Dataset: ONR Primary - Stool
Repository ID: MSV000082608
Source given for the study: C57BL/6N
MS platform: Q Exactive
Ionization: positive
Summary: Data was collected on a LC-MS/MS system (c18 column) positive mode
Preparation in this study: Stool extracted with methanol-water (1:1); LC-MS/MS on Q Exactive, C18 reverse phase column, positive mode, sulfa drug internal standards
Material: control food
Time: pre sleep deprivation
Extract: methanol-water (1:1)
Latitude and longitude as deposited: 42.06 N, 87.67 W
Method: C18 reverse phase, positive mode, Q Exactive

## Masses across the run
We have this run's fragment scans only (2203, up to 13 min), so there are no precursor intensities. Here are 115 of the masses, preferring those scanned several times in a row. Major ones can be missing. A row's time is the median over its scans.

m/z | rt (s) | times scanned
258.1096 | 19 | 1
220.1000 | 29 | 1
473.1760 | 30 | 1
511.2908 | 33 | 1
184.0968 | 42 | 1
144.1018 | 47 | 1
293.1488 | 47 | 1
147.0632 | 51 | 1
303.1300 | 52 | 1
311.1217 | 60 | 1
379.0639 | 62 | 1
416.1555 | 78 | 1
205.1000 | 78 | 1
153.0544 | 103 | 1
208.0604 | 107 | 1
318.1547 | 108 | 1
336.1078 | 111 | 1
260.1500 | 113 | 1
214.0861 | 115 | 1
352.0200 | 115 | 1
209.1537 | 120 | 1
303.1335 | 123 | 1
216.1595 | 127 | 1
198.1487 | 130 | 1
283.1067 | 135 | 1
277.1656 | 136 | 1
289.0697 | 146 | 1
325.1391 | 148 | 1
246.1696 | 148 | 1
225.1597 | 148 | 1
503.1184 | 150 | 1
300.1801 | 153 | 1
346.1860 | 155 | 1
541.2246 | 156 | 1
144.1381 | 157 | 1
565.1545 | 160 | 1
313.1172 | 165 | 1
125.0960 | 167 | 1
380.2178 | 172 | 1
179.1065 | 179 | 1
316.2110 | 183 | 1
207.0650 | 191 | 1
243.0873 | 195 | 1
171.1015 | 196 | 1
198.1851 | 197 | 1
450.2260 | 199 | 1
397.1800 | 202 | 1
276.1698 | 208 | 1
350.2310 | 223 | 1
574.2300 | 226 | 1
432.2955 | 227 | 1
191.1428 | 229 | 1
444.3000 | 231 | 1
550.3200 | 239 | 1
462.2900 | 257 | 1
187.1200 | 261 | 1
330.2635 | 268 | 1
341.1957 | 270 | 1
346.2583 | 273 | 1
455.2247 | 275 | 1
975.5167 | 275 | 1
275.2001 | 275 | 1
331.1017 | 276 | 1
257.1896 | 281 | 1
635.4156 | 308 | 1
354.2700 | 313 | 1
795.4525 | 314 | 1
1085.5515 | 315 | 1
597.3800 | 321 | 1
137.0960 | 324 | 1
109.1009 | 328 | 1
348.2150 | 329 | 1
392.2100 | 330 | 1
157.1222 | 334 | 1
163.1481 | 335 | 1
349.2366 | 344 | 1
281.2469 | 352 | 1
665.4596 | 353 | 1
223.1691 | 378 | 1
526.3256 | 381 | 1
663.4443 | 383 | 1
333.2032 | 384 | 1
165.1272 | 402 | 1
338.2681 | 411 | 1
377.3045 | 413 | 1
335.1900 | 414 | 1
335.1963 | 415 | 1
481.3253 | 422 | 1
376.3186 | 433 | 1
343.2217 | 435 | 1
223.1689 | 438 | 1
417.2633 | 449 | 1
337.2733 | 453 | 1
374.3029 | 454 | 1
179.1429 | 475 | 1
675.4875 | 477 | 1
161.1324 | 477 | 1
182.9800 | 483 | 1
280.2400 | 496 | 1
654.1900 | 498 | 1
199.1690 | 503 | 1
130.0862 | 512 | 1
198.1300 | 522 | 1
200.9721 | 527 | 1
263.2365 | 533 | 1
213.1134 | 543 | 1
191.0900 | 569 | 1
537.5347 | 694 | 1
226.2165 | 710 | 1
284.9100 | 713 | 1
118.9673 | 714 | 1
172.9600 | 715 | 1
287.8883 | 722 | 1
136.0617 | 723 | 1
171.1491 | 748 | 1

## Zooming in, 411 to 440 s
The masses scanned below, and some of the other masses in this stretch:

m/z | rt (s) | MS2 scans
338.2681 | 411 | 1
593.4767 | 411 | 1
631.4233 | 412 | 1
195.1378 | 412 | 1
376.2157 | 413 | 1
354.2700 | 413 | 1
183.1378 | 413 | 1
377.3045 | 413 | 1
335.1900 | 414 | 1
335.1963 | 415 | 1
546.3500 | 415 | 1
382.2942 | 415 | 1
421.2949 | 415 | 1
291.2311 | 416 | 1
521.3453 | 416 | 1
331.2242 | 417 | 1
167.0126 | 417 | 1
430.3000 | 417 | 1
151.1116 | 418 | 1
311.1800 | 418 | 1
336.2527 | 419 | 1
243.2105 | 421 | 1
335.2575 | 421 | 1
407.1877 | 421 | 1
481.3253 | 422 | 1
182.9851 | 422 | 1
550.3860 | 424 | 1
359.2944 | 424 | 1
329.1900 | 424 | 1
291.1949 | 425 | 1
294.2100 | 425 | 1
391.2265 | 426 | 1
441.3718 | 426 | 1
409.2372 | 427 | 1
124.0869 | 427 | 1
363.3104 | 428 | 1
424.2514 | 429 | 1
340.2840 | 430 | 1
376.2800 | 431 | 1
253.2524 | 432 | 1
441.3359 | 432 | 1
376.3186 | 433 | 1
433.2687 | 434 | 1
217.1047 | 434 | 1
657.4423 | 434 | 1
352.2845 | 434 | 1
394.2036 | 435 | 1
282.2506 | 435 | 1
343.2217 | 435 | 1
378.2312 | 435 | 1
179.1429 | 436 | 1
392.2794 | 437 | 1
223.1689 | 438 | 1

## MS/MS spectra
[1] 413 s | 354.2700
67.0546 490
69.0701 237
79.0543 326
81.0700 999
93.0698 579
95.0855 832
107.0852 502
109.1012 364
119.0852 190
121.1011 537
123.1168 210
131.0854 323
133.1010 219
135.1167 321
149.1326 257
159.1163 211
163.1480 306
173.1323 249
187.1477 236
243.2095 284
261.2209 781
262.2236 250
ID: By mass alone: 149.1326 C11H17+, 135.1167 C10H15+, 133.1010 C10H13+, 131.0854 C10H11+, 123.1168 C9H15+, 121.1011 C9H13+, 119.0852 C9H11+, 109.1012 C8H13+, 107.0852 C8H11+, 95.0855 C7H11+, 93.0698 C7H9+, 81.0700 C6H9+, 79.0543 C6H7+, 69.0701 C5H9+, 67.0546 C5H7+. No formula scored well. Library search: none.

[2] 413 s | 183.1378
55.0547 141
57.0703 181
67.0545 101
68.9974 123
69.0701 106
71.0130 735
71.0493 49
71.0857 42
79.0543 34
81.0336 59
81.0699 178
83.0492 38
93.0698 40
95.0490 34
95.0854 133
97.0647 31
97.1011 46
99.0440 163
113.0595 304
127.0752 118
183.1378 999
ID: Composition C11H19O2+; not identified further. (p = 1.00).
Fragment ions:
55.0547: C4H7+
57.0703: C4H9+
67.0545: C5H7+
68.9974: C3HO2+
69.0701: C5H9+
71.0130: C3H3O2+
71.0493: C4H7O+
71.0857: C5H11+
79.0543: C6H7+
81.0336: C5H5O+
81.0699: C6H9+
83.0492: C5H7O+
93.0698: C7H9+
95.0490: C6H7O+
95.0854: C7H11+
97.0647: C6H9O+
97.1011: C7H13+
99.0440: C5H7O2+
113.0595: C6H9O2+
127.0752: C7H11O2+
183.1378: C11H19O2+ (precursor)

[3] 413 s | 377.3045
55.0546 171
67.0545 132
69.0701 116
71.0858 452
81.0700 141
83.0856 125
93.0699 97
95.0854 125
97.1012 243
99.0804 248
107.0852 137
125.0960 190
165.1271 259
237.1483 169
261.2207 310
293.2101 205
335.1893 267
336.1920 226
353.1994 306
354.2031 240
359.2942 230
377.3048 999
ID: Composition C24H41O3+; not identified further. (p = 0.96).
Fragment ions:
55.0546: C4H7+
67.0545: C5H7+
69.0701: C5H9+
71.0858: C5H11+
81.0700: C6H9+
83.0856: C6H11+
93.0699: C7H9+
95.0854: C7H11+
97.1012: C7H13+
99.0804: C6H11O+
107.0852: C8H11+
125.0960: C8H13O+
165.1271: C11H17O+
237.1483: C14H21O3+
261.2207: C18H29O+
293.2101: C18H29O3+
359.2942: C24H39O2+
377.3048: C24H41O3+ (precursor)

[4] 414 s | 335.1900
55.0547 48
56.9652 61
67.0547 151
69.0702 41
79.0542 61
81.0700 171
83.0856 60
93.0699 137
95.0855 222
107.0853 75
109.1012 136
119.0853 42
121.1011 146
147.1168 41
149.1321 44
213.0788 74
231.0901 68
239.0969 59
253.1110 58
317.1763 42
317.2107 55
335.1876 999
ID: By mass alone: 149.1321 C11H17+, 147.1168 C11H15+, 121.1011 C9H13+, 119.0853 C9H11+, 109.1012 C8H13+, 107.0853 C8H11+, 95.0855 C7H11+, 93.0699 C7H9+, 83.0856 C6H11+, 81.0700 C6H9+, 79.0542 C6H7+, 69.0702 C5H9+, 67.0547 C5H7+, 55.0547 C4H7+. Formula candidates: C18H33Cl2O+ 0.11. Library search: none.

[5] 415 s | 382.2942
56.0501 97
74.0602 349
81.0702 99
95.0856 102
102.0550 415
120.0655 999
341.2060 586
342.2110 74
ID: Composition C22H40NO4+; not identified further. (p = 1.00).
Fragment ions:
56.0501: C3H6N+
74.0602: C3H8NO+
81.0702: C6H9+
95.0856: C7H11+
102.0550: C4H8NO2+
120.0655: C4H10NO3+

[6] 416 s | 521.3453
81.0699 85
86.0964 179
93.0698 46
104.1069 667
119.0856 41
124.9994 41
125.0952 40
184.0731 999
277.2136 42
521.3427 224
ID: By mass alone: 104.1069 C5H14NO+, 86.0964 C5H12N+, 81.0699 C6H9+. No formula scored well. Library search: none.

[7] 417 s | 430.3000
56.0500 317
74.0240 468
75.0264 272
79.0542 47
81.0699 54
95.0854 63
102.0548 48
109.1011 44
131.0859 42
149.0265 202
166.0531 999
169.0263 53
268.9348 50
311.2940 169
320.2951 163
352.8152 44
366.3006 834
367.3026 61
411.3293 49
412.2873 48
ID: C23H44NO4S+; most likely C23H43NO4S as [M+H]+. No structure assigned. (p = 0.98). Likely class: Carboxylic acids and derivatives.
Fragment ions:
56.0500: C3H6N+
74.0240: C2H4NO2+
75.0264: C3H7S+
79.0542: C6H7+
81.0699: C6H9+
95.0854: C7H11+
102.0548: C4H8NO2+
109.1011: C8H13+
131.0859: C10H11+
149.0265: C5H9O3S+
166.0531: C5H12NO3S+
311.2940: C20H39O2+
320.2951: C21H38NO+
366.3006: C22H40NO3+
412.2873: C23H42NO3S+

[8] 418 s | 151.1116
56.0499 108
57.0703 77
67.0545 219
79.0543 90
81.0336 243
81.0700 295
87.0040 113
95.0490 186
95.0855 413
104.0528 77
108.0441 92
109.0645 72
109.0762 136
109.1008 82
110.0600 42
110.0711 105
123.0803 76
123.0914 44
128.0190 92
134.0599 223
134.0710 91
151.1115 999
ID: Composition C10H15O+; not identified further. May be an in-source fragment. (p = 1.00).
Fragment ions:
57.0703: C4H9+
67.0545: C5H7+
79.0543: C6H7+
81.0336: C5H5O+
81.0700: C6H9+
95.0490: C6H7O+
95.0855: C7H11+
109.0645: C7H9O+
109.1008: C8H13+
123.0803: C8H11O+
151.1115: C10H15O+ (precursor)

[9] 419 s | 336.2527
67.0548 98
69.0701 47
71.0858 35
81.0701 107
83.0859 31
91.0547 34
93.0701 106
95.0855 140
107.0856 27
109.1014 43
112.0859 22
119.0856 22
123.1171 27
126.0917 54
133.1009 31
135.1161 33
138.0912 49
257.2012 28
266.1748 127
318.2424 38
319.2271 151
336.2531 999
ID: Composition C20H34NO3+; not identified further. (p = 0.99).
Fragment ions:
67.0548: C5H7+
69.0701: C5H9+
71.0858: C5H11+
81.0701: C6H9+
83.0859: C6H11+
91.0547: C7H7+
93.0701: C7H9+
95.0855: C7H11+
107.0856: C8H11+
109.1014: C8H13+
119.0856: C9H11+
123.1171: C9H15+
126.0917: C7H12NO+
133.1009: C10H13+
135.1161: C10H15+
138.0912: C8H12NO+
266.1748: C15H24NO3+
318.2424: C20H32NO2+
319.2271: C20H31O3+
336.2531: C20H34NO3+ (precursor)

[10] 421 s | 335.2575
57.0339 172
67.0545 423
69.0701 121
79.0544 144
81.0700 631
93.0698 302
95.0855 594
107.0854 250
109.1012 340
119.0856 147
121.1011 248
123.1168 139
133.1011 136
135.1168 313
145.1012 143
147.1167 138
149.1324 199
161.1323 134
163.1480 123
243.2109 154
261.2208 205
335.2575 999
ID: Composition C21H35O3+; not identified further. (p = 1.00).
Fragment ions:
57.0339: C3H5O+
67.0545: C5H7+
69.0701: C5H9+
79.0544: C6H7+
81.0700: C6H9+
93.0698: C7H9+
95.0855: C7H11+
107.0854: C8H11+
109.1012: C8H13+
119.0856: C9H11+
121.1011: C9H13+
123.1168: C9H15+
133.1011: C10H13+
135.1168: C10H15+
145.1012: C11H13+
147.1167: C11H15+
149.1324: C11H17+
161.1323: C12H17+
163.1480: C12H19+
243.2109: C18H27+
261.2208: C18H29O+
335.2575: C21H35O3+ (precursor)

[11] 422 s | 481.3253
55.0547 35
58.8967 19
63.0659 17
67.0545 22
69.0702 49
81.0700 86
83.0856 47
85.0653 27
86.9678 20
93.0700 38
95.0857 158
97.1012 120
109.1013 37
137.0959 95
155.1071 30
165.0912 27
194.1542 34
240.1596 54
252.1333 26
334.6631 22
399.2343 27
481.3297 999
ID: By mass alone: 165.0912 C10H13O2+, 155.1071 C9H15O2+, 137.0959 C9H13O+, 109.1013 C8H13+, 97.1012 C7H13+, 95.0857 C7H11+, 93.0700 C7H9+, 85.0653 C5H9O+, 83.0856 C6H11+, 81.0700 C6H9+, 69.0702 C5H9+, 67.0545 C5H7+, 55.0547 C4H7+. Formula candidates: C26H45N2O6+ 0.13. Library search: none.

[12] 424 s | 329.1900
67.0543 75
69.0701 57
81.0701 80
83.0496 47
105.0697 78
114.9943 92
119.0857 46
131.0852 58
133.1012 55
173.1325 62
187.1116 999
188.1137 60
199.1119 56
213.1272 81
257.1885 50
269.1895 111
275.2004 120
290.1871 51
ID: Formula candidates: C24H25O+ 0.78. Under C24H25O+: peaks explained: 213.1272 C15H17O+, 199.1119 C14H15O+, 187.1116 C13H15O+, 173.1325 C13H17+, 133.1012 C10H13+, 131.0852 C10H11+, 119.0857 C9H11+, 105.0697 C8H9+, 83.0496 C5H7O+, 81.0701 C6H9+, 69.0701 C5H9+, 67.0543 C5H7+. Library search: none.

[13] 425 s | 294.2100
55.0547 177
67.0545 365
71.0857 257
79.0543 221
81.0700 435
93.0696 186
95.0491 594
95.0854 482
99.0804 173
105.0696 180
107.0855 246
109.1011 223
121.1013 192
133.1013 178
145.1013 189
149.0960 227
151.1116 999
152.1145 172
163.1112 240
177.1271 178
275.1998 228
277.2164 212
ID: By mass alone: 93.0696 C7H9+, 81.0700 C6H9+, 79.0543 C6H7+, 71.0857 C5H11+, 67.0545 C5H7+, 55.0547 C4H7+. No formula scored well. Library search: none.

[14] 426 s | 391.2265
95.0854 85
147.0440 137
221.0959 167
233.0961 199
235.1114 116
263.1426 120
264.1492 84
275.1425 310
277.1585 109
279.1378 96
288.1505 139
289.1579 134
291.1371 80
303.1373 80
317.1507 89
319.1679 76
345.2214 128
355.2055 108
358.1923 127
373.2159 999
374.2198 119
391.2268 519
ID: Ion formula probably C26H31O3+. (p = 0.73).
Fragment ions:
95.0854: C7H11+
147.0440: C9H7O2+
221.0959: C16H13O+
233.0961: C17H13O+
235.1114: C17H15O+
263.1426: C19H19O+
275.1425: C20H19O+
277.1585: C20H21O+
279.1378: C19H19O2+
288.1505: C21H20O+•
289.1579: C21H21O+
291.1371: C20H19O2+
303.1373: C21H19O2+
319.1679: C22H23O2+
345.2214: C25H29O+
355.2055: C26H27O+
358.1923: C25H26O2+•
373.2159: C26H29O2+
391.2268: C26H31O3+ (precursor)

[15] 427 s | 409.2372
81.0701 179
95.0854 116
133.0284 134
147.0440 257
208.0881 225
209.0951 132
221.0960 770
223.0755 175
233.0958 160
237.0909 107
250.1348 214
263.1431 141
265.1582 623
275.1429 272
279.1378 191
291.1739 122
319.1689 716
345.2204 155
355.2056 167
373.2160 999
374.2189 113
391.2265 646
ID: Ion formula probably C26H33O4+. (p = 0.74).
Fragment ions:
81.0701: C6H9+
95.0854: C7H11+
133.0284: C8H5O2+
147.0440: C9H7O2+
208.0881: C15H12O+•
209.0951: C15H13O+
221.0960: C16H13O+
223.0755: C15H11O2+
233.0958: C17H13O+
237.0909: C16H13O2+
250.1348: C18H18O+•
263.1431: C19H19O+
265.1582: C19H21O+
275.1429: C20H19O+
279.1378: C19H19O2+
291.1739: C21H23O+
319.1689: C22H23O2+
345.2204: C25H29O+
355.2056: C26H27O+
373.2160: C26H29O2+
391.2265: C26H31O3+

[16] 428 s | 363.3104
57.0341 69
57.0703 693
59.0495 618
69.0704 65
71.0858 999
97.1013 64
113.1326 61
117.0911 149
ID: C20H43O5+; most likely C20H42O5 as [M+H]+. No structure assigned. (p = 0.96). Likely class: Organooxygen compounds.
Fragment ions:
57.0341: C3H5O+
57.0703: C4H9+
59.0495: C3H7O+
69.0704: C5H9+
71.0858: C5H11+
97.1013: C7H13+
113.1326: C8H17+
117.0911: C6H13O2+
Structure candidates for C20H42O5 [M+H]+, most likely first:
CCCCC(CC)COCC(C)OCC(C)OCC(C)OCC(C)O (17%)
CCCCCCCCOCC(C)OCC(C)OCC(C)OCC(C)O (14%)
3,6,9,12-Tetraoxatetracosan-1-ol, CCCCCCCCCCCCOCCOCCOCCOCCO (7%)
2-[2-[2-(2-octoxypropoxy)propoxy]propoxy]propan-1-ol, CCCCCCCCOC(C)COC(C)COC(C)COC(C)CO (4%)
CCCCC(CC)COC(C)COC(C)COC(C)COC(C)CO (3%)
none of these (55%)

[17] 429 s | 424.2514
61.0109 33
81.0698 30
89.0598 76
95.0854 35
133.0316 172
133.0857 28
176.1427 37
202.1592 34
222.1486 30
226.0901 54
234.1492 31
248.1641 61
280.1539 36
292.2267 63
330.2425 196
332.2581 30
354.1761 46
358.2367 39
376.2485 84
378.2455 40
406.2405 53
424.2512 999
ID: Composition C23H38NO4S+; not identified further. (p = 0.96).
Fragment ions:
61.0109: C2H5S+
81.0698: C6H9+
95.0854: C7H11+
133.0316: C5H9O2S+
176.1427: C12H18N+
202.1592: C14H20N+
222.1486: C13H20NO2+
226.0901: C11H16NO2S+
234.1492: C14H20NO2+
248.1641: C15H22NO2+
280.1539: C15H22NO4+
292.2267: C18H30NO2+
330.2425: C21H32NO2+
332.2581: C21H34NO2+
358.2367: C22H32NO3+
376.2485: C22H34NO4+
378.2455: C22H36NO2S+
406.2405: C23H36NO3S+
424.2512: C23H38NO4S+ (precursor)

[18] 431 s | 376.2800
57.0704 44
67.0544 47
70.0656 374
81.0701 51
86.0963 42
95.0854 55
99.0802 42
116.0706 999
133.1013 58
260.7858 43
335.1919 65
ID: Formula candidates: C18H38N3O5+ 0.70. Under C18H38N3O5+: assigned ions: 133.1013 C10H13+, 116.0706 C5H10NO2+, 99.0802 C6H11O+, 95.0854 C7H11+, 86.0963 C5H12N+, 81.0701 C6H9+, 70.0656 C4H8N+, 67.0544 C5H7+, 57.0704 C4H9+. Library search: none. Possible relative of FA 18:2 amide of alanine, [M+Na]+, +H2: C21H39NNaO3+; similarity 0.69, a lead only.

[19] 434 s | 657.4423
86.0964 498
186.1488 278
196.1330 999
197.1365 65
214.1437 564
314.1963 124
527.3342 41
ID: [M+NH4]+ of Enniatin B (C33H57N3O9); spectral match. N1(C)C(=O)C(C(C)C)OC(=O)C(C(C)C)N(C)C(=O)C(C(C)C)OC(=O)C(C(C)C)N(C)C(=O)C(C(C)C)OC(=O)C1C(C)C. Belongs to Organic acids and derivatives > Peptidomimetics.
Fragment ions:
86.0964: C5H12N+
186.1488: C10H20NO2+
196.1330: C11H18NO2+
214.1437: C11H20NO3+
314.1963: C16H28NO5+

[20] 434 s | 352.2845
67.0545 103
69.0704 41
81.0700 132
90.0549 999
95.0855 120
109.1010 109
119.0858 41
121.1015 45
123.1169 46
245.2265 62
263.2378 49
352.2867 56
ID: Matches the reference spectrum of FA 18:2 amide of alanine: C21H37NO3, ion [M+H]+. The chain is known only by its carbons and double bonds. Belongs to N-acyl amide.
Fragment ions:
67.0545: C5H7+
69.0704: C5H9+
81.0700: C6H9+
90.0549: C3H8NO2+
95.0855: C7H11+
109.1010: C8H13+
119.0858: C9H11+
121.1015: C9H13+
123.1169: C9H15+
245.2265: C18H29+
263.2378: C18H31O+
352.2867: C21H38NO3+ (precursor)

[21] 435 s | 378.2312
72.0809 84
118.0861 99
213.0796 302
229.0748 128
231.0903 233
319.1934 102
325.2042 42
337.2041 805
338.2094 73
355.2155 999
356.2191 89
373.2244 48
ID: By mass alone: 118.0861 C5H12NO2+, 72.0809 C4H10N+. No formula scored well. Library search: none.

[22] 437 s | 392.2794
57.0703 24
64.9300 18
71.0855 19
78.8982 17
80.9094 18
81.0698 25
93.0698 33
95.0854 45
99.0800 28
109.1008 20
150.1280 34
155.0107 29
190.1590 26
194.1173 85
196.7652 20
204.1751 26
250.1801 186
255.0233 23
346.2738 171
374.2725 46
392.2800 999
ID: Composition C23H38NO4+; not identified further. (p = 0.98).
Fragment ions:
57.0703: C4H9+
71.0855: C5H11+
81.0698: C6H9+
93.0698: C7H9+
95.0854: C7H11+
99.0800: C6H11O+
109.1008: C8H13+
150.1280: C10H16N+
190.1590: C13H20N+
194.1173: C11H16NO2+
204.1751: C14H22N+
250.1801: C15H24NO2+
346.2738: C22H36NO2+
392.2800: C23H38NO4+ (precursor)

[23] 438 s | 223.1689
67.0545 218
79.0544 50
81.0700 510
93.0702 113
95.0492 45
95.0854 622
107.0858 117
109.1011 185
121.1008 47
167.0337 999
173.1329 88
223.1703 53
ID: Composition C14H23O2+; not identified further. (p = 1.00).
Fragment ions:
67.0545: C5H7+
79.0544: C6H7+
81.0700: C6H9+
93.0702: C7H9+
95.0492: C6H7O+
95.0854: C7H11+
107.0858: C8H11+
109.1011: C8H13+
121.1008: C9H13+
173.1329: C13H17+
223.1703: C14H23O2+ (precursor)

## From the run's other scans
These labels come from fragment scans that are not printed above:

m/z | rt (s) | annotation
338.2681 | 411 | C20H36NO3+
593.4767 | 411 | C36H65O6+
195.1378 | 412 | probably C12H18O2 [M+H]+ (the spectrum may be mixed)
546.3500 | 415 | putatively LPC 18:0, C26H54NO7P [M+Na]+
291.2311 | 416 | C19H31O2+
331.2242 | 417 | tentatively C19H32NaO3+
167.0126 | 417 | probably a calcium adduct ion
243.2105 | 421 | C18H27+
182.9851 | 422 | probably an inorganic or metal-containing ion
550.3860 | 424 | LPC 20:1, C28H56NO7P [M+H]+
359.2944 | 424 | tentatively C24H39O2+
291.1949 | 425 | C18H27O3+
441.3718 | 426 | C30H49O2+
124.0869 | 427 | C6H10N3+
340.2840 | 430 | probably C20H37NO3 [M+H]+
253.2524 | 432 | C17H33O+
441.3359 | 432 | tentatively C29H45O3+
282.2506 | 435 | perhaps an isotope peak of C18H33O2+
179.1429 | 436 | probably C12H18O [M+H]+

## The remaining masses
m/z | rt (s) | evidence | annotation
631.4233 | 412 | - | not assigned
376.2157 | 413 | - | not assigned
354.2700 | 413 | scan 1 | not assigned
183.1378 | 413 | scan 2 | C11H19O2+
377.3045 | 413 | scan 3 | C24H41O3+
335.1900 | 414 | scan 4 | not assigned
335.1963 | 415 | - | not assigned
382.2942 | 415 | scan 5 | C22H40NO4+
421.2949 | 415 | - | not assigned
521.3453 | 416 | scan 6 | not assigned
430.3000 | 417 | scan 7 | probably C23H43NO4S [M+H]+
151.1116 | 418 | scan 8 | C10H15O+
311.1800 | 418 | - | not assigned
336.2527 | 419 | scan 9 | C20H34NO3+
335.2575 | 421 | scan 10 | C21H35O3+
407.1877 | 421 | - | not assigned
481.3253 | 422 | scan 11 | not assigned
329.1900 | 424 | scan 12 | not assigned
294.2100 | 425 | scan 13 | not assigned
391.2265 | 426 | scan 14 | tentatively C26H31O3+
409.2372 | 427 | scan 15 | tentatively C26H33O4+
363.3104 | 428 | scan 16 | probably C20H42O5 [M+H]+
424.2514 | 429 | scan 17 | C23H38NO4S+
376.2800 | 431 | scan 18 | not assigned
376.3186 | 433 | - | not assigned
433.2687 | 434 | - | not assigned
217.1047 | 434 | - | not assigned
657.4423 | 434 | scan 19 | putatively Enniatin B, C33H57N3O9 [M+NH4]+
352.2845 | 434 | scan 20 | putatively FA 18:2 amide of alanine, C21H37NO3 [M+H]+
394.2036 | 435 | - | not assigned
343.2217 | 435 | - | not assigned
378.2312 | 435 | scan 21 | not assigned
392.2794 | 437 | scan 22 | C23H38NO4+
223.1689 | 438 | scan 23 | C14H23O2+